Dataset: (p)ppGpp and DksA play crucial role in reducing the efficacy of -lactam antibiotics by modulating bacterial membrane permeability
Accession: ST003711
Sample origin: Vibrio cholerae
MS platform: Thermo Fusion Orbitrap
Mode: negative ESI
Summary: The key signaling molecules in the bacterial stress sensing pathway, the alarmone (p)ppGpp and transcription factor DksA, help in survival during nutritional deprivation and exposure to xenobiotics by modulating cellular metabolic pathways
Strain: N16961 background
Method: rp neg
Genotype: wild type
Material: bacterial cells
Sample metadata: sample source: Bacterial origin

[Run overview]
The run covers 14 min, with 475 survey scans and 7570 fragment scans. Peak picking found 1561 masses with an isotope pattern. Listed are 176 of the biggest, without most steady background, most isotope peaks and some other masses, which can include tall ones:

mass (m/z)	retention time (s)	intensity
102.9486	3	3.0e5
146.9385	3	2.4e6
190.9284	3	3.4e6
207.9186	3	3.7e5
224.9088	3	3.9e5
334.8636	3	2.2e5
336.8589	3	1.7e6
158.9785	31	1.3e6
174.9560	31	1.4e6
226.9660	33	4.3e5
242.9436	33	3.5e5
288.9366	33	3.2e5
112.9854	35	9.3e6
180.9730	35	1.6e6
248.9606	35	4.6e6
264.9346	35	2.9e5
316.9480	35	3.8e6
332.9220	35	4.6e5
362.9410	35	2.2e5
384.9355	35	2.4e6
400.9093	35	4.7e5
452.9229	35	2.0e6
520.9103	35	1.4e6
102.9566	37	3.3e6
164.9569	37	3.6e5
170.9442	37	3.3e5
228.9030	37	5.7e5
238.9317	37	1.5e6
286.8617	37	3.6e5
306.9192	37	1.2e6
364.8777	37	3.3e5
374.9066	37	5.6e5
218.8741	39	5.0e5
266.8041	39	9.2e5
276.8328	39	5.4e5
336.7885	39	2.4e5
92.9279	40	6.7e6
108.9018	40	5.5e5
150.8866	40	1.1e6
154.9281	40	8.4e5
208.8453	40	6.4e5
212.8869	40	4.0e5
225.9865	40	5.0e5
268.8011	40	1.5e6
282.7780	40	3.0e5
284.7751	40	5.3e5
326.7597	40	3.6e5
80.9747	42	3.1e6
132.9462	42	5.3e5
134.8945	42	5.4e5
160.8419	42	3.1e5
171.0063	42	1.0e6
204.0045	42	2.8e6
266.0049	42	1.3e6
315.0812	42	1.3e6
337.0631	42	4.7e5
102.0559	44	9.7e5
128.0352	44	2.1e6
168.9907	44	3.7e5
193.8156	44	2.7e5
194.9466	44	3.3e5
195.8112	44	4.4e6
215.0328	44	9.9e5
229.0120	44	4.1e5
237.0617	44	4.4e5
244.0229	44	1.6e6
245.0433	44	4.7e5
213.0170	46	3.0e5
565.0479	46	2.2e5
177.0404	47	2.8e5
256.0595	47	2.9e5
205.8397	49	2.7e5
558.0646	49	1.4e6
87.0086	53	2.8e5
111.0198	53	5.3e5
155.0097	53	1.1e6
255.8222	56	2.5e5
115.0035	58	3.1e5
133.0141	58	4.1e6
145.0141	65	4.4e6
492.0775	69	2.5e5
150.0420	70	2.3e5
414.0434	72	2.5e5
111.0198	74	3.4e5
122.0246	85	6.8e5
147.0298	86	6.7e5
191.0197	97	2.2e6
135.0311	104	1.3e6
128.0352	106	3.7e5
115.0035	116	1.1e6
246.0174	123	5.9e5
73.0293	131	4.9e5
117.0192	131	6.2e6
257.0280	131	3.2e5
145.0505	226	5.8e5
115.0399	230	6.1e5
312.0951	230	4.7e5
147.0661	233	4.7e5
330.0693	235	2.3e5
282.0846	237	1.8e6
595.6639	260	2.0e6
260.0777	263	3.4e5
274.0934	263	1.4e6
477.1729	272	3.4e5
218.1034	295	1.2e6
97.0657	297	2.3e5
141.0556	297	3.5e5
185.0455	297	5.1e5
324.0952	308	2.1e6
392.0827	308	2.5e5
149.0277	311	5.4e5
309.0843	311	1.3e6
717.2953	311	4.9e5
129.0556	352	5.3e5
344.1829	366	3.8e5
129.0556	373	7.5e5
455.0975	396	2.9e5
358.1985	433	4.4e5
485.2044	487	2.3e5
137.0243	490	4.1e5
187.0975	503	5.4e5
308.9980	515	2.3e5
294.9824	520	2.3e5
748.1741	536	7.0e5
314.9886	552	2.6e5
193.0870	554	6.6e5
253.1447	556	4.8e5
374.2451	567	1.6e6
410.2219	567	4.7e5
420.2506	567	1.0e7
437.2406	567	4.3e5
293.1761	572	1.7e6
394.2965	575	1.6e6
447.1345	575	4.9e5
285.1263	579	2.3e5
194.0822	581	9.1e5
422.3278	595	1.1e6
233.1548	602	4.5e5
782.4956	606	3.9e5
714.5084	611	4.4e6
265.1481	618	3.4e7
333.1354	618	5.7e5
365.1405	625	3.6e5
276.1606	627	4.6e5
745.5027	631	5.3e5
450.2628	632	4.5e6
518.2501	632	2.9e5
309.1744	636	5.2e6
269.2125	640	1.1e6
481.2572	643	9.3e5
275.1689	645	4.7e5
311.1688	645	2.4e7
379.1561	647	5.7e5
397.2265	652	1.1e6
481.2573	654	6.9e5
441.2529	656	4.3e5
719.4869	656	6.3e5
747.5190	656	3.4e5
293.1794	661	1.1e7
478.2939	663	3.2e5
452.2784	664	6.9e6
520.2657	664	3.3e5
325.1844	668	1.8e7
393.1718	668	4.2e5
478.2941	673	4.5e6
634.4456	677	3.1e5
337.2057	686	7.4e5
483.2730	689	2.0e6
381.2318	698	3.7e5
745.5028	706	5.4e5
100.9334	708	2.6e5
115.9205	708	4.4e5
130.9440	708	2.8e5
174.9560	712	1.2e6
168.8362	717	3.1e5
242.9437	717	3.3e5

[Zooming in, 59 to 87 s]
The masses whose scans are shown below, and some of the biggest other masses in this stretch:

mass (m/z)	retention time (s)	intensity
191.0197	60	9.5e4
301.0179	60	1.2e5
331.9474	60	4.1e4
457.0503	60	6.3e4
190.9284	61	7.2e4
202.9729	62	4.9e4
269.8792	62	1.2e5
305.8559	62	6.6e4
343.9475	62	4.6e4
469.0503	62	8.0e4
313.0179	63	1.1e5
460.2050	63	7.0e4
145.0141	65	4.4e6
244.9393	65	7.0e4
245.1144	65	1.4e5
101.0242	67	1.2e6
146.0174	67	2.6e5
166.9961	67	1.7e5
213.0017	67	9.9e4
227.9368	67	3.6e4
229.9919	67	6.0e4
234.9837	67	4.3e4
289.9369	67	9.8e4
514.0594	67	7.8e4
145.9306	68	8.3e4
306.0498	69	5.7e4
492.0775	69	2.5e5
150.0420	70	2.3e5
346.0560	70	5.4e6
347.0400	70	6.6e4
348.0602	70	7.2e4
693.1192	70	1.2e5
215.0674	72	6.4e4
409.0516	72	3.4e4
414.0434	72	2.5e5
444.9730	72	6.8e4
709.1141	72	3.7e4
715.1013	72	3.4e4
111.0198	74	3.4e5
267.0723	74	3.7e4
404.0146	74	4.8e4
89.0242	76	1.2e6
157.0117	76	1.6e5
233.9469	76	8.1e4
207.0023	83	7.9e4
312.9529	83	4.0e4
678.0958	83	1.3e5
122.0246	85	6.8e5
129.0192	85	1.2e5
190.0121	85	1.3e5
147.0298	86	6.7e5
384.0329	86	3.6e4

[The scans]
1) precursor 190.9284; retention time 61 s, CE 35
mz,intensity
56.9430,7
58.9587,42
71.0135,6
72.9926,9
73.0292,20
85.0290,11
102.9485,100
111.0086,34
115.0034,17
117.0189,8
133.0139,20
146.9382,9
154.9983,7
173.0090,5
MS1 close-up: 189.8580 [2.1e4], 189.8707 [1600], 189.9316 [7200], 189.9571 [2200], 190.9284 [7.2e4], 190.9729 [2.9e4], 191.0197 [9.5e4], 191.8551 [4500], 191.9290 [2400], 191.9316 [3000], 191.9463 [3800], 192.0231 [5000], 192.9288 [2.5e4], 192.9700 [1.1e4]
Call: Reads as inorganic or metal-containing ion. A better scan would help confirm this. The spectrum may be mixed.

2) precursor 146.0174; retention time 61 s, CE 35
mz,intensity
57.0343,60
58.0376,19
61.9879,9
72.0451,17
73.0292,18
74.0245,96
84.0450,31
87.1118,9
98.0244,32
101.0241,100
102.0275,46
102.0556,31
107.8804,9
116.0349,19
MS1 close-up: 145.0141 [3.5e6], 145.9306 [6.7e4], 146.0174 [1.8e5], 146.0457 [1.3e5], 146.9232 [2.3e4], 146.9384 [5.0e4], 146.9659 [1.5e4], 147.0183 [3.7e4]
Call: No confident match or formula. The spectrum may be mixed.

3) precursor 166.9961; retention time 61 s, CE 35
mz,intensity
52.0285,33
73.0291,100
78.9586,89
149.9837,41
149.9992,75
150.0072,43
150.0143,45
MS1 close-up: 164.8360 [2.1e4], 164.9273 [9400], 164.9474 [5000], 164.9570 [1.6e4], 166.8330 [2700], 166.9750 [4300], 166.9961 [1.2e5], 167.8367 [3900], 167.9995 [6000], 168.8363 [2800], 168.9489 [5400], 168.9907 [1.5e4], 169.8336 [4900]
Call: Tentative composition C5H4NaO5-. This ion alone may not settle the call. Much of the strong signal is not assigned to this ion.

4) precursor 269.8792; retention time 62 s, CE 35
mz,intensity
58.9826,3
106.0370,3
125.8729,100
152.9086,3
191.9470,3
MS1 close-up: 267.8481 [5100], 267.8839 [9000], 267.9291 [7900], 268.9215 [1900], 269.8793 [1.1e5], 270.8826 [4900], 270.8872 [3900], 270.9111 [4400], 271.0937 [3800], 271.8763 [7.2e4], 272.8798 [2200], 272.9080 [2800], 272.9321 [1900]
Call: Reads as inorganic or metal-containing ion.

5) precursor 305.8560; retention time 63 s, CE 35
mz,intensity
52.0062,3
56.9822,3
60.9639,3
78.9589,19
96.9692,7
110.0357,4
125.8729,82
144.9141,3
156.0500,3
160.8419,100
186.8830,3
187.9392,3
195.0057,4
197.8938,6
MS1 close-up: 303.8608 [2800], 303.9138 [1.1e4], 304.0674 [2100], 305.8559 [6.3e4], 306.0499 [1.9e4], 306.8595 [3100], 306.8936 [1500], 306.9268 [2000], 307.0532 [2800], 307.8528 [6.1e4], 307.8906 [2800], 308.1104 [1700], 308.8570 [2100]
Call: Reads as inorganic or metal-containing ion.

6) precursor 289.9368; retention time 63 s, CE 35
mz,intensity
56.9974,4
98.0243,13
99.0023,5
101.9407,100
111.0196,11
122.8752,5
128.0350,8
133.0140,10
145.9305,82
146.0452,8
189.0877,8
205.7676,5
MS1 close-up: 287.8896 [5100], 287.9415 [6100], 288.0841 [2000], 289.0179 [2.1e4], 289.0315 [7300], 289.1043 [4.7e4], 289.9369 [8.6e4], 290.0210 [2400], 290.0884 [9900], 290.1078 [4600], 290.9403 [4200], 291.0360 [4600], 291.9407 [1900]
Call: Reads as inorganic or metal-containing ion.

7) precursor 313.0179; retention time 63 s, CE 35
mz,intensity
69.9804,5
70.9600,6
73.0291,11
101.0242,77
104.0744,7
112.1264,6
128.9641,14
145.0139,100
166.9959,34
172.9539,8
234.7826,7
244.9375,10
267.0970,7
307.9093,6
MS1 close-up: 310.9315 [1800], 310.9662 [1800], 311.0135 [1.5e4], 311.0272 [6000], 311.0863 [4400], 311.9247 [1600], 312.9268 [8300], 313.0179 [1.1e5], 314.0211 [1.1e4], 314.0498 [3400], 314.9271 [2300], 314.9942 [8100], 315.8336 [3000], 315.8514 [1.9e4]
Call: Unknown.

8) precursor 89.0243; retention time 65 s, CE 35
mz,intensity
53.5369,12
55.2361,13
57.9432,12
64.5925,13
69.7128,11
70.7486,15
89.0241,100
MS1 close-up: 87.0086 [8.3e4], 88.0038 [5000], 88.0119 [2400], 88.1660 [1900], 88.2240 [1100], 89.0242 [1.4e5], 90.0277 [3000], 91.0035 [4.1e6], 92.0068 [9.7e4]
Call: Tentative composition C3H5O3-. A better scan would help confirm this.

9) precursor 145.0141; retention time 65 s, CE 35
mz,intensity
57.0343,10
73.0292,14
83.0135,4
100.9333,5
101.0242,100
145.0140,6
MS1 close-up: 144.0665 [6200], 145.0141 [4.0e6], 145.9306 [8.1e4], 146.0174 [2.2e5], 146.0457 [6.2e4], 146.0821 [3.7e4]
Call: Ion formula C5H5O5-; adduct and structure open.
Peak formulas, by exact mass: 145.0140 C5H5O5- (precursor); 101.0242 C4H5O3-; 73.0292 C3H5O2-; 57.0343 C3H5O-

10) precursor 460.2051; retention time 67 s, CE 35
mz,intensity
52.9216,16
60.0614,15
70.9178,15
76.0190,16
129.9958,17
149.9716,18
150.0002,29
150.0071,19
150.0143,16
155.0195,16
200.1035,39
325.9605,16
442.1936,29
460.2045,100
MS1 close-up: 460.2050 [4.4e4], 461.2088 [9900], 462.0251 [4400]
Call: Ion formula C18H30N5O9-; adduct and structure open. A better scan would help confirm this.

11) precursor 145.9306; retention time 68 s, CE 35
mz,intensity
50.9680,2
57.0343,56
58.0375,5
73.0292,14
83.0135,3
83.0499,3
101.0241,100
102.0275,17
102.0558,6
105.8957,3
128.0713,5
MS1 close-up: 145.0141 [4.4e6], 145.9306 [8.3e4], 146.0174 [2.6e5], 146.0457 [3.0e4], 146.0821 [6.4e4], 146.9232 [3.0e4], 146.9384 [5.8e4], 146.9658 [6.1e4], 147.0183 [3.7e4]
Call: Reads as inorganic or metal-containing ion. A better scan would help confirm this. The spectrum may be mixed.

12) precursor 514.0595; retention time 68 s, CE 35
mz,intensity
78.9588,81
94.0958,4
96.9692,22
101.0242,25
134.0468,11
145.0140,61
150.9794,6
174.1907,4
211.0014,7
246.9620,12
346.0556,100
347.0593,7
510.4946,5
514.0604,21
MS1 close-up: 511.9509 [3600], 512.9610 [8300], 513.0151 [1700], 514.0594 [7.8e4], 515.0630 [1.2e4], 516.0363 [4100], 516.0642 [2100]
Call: C15H18N5NaO12P-; most likely C15H20N5O12P as [M+Na-2H]-. No structure assigned. Class: Purine nucleotides. This ion alone may not settle the call.
Peak formulas, by exact mass: 514.0604 C15H18N5NaO12P- (precursor); 346.0556 C10H13N5O7P-; 246.9620 C5H5NaO8P-; 96.9692 H2O4P-; 78.9588 O3P-

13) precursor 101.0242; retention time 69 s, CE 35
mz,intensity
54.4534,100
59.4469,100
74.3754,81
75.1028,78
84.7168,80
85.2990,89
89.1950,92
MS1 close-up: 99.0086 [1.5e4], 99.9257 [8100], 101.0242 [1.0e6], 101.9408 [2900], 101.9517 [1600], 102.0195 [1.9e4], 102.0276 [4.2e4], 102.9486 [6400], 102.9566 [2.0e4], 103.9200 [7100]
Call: Comes out with scan 9, whose fragments include this mass, so it may be a piece broken off in the ion source. Without that clue: Tentative composition C4H5O3-. Possibly formed in the source. Much of the strong signal is not assigned to this ion.

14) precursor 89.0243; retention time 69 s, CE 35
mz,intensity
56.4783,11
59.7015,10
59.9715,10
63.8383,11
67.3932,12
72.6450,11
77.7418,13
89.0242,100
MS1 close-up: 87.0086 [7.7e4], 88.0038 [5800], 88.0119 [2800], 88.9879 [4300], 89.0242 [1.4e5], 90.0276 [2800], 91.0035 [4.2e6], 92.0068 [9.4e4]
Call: Tentative composition C3H5O3-. A better scan would help confirm this.

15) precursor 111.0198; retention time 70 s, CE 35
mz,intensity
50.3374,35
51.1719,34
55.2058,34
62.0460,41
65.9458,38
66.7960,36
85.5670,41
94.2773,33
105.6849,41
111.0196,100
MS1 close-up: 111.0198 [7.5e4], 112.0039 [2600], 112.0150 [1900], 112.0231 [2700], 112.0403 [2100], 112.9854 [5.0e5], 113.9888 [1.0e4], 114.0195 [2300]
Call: Tentative composition C4H3N2O2-. A better scan would help confirm this. Much of the strong signal is not assigned to this ion.

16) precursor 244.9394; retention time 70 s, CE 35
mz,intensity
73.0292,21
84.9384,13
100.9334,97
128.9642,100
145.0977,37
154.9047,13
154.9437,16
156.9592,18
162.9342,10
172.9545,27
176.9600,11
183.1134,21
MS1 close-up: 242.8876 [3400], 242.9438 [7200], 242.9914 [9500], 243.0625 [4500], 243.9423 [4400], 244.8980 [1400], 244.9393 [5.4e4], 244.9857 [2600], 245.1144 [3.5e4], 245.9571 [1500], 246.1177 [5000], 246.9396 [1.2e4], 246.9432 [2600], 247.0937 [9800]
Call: Reads as inorganic or metal-containing ion.

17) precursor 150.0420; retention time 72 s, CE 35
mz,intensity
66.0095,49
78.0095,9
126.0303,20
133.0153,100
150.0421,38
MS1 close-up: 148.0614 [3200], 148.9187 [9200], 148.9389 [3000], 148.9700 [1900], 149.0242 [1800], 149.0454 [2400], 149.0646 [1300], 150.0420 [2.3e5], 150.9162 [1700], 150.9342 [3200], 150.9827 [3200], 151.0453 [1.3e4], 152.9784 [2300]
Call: guanine, Nc1nc(O)c2[nH]cnc2n1; C5H5N5O, [M-H]-. No standard was run. Class: Imidazopyrimidines.
Peak formulas, by exact mass: 150.0421 C5H4N5O- (precursor); 78.0095 C3N3-
Structure candidates for C5H5N5O [M-H]-, most likely first: guanine, Nc1nc(O)c2[nH]cnc2n1: 90%; not listed: 10%

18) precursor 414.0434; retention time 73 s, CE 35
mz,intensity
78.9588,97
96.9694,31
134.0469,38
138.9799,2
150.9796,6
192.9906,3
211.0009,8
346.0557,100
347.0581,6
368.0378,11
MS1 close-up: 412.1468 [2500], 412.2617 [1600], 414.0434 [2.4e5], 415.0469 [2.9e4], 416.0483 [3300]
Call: Ion formula C11H14N5NaO9P-; adduct and structure open. Class: Purine nucleotides. This ion alone may not settle the call.
Peak formulas, by exact mass: 368.0378 C10H12N5NaO7P-; 346.0557 C10H13N5O7P-; 96.9694 H2O4P-; 78.9588 O3P-

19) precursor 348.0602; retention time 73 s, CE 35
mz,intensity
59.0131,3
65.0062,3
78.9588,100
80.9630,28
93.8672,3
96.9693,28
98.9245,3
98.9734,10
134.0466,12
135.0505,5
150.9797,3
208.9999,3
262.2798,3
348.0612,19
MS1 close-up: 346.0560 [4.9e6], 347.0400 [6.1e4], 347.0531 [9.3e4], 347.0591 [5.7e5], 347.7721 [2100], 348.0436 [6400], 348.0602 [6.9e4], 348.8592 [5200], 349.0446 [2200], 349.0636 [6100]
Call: C11H15N3O8P-; most likely C11H16N3O8P as [M-H]-. No structure assigned.
Peak formulas, by exact mass: 348.0612 C11H15N3O8P- (precursor); 134.0466 C4H8NO4-; 96.9693 H2O4P-; 78.9588 O3P-
Structure candidates for C11H16N3O8P [M-H]-, most likely first: C=Cc1cn(C2OC(COP(=O)(O)O)C(O)C2O)c(=O)nc1N (in silico): 9%; O=c1nc2c(cn1C1CC(O)C(COP(=O)(O)O)O1)CCON2: 4%; not listed: 87%

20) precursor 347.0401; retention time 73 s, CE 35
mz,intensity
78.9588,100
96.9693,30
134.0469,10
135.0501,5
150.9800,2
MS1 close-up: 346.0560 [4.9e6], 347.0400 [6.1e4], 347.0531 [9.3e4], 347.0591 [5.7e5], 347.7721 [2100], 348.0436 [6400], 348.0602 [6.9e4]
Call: [M-H]- of Inosine-5'-monophosphate (C10H13N4O8P); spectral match. O=c1[nH]cnc2c1ncn2C1OC(COP(=O)(O)O)C(O)C1O Isomers are not excluded. Belongs to Purine nucleotides.
Peak formulas, by exact mass: 150.9800 C3H4O5P-; 96.9693 H2O4P- dihydrogen phosphate; 78.9588 O3P- metaphosphate

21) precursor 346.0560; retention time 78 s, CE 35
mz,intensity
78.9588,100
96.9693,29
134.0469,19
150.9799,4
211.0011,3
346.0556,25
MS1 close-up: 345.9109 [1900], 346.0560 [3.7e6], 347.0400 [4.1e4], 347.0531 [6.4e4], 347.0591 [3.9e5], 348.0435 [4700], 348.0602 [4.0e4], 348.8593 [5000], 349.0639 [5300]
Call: C10H14N5O7P, seen as [M-H]-. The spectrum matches adenosine 5'-monophosphate, Nc1ncnc2c1ncn2C1OC(COP(=O)(O)O)C(O)C1O (MSI level 2). Could also be 3'-AMP (Nc1ncnc2c1ncn2C1OC(CO)C(OP(=O)(O)O)C1O). Belongs to Purine nucleotides.
Peak formulas, by exact mass: 346.0556 C10H13N5O7P- (precursor); 211.0011 C5H8O7P-; 150.9799 C3H4O5P-; 134.0469 C5H4N5-; 96.9693 H2O4P-; 78.9588 O3P-

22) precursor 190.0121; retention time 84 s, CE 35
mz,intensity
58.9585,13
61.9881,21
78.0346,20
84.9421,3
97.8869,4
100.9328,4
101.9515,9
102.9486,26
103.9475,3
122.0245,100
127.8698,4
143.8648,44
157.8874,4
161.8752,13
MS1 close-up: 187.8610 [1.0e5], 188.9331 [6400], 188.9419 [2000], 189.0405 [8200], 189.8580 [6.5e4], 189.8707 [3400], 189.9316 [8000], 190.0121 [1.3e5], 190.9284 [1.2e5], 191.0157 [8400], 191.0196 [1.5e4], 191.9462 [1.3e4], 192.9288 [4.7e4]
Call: Ion formula C7H5NNaO4-; adduct and structure open. This ion alone may not settle the call.
Peak formulas, by exact mass: 122.0245 C6H4NO2-; 78.0346 C5H4N-

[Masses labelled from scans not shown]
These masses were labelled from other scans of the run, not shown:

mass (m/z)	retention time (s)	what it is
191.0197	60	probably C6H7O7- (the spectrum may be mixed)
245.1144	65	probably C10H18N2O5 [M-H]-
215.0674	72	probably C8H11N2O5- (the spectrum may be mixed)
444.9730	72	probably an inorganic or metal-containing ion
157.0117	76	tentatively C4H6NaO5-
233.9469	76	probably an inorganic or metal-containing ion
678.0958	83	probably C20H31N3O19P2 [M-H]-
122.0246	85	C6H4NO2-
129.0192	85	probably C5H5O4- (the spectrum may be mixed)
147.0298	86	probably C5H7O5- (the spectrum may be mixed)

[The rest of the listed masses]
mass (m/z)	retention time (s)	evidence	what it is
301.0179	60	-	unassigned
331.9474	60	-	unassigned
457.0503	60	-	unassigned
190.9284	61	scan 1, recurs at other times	probably an inorganic or metal-containing ion (perhaps background, or a peak's tail)
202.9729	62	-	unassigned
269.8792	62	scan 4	probably an inorganic or metal-containing ion
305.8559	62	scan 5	probably an inorganic or metal-containing ion
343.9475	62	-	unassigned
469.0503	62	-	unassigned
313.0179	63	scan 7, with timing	probably [2M+Na-2H]- of the molecule that gives 145.0141 (C5H6O5)
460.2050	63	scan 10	probably C18H30N5O9-
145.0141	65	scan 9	C5H5O5-, which with 166.9961, 213.0017, 313.0179 and 101.0242 fits [M-H]- of C5H6O5
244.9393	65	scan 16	probably an inorganic or metal-containing ion
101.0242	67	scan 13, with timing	C4H5O3-, probably an in-source fragment of the molecule that gives 145.0141 (C5H6O5)
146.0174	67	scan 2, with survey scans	probably an isotope peak of 145.0141
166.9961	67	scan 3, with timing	probably [M+Na-2H]- of the molecule that gives 145.0141 (C5H6O5)
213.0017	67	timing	probably [M-H+HCOONa]- of the molecule that gives 145.0141 (C5H6O5)
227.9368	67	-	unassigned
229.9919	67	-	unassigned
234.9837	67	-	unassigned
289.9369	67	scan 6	probably an inorganic or metal-containing ion
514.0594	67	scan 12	probably C15H20N5O12P [M+Na-2H]-
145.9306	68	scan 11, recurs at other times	probably an inorganic or metal-containing ion (perhaps background, or a peak's tail)
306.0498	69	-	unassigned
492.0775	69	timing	probably [M-H]- of the molecule that gives 514.0594 (C15H20N5O12P)
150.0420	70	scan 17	guanine, C5H5N5O [M-H]-
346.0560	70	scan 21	putatively adenosine 5'-monophosphate or an isomer, C10H14N5O7P [M-H]-
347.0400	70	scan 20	putatively Inosine-5'-monophosphate, C10H13N4O8P [M-H]-
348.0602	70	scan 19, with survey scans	probably an isotope peak of 346.0560, and not the ion that its scan alone suggests
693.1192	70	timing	probably [2M-H]- of the molecule that gives 346.0560 (putatively adenosine 5'-monophosphate or an isomer)
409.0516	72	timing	probably [M+NO3]- of the molecule that gives 346.0560 (putatively adenosine 5'-monophosphate or an isomer)
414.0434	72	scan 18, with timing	probably [M-H+HCOONa]- of the molecule that gives 346.0560 (putatively adenosine 5'-monophosphate or an isomer)
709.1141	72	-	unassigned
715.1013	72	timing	probably [2M+Na-2H]- of the molecule that gives 346.0560 (putatively adenosine 5'-monophosphate or an isomer)
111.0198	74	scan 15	tentatively C4H3N2O2- (the spectrum may be mixed)
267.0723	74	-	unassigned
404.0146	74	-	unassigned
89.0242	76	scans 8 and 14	tentatively C3H5O3-
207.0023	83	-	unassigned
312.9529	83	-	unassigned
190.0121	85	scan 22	probably C7H5NNaO4-
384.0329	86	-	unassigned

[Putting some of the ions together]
- At 65 s, 5 masses probably come from one molecule, C5H6O5: 145.0141 [M-H]-, 166.9961 [M+Na-2H]-, 213.0017 [M-H+HCOONa]-, 313.0179 [2M+Na-2H]- and 101.0242 fragment.
- At 67 s, 2 masses probably come from one molecule, C15H20N5O12P: 514.0594 [M+Na-2H]- and 492.0775 [M-H]-.
- At 70 s, 5 masses probably come from one molecule, putatively adenosine 5'-monophosphate or an isomer (C10H14N5O7P): 346.0560 [M-H]-, 409.0516 [M+NO3]-, 414.0434 [M-H+HCOONa]-, 693.1192 [2M-H]- and 715.1013 [2M+Na-2H]-.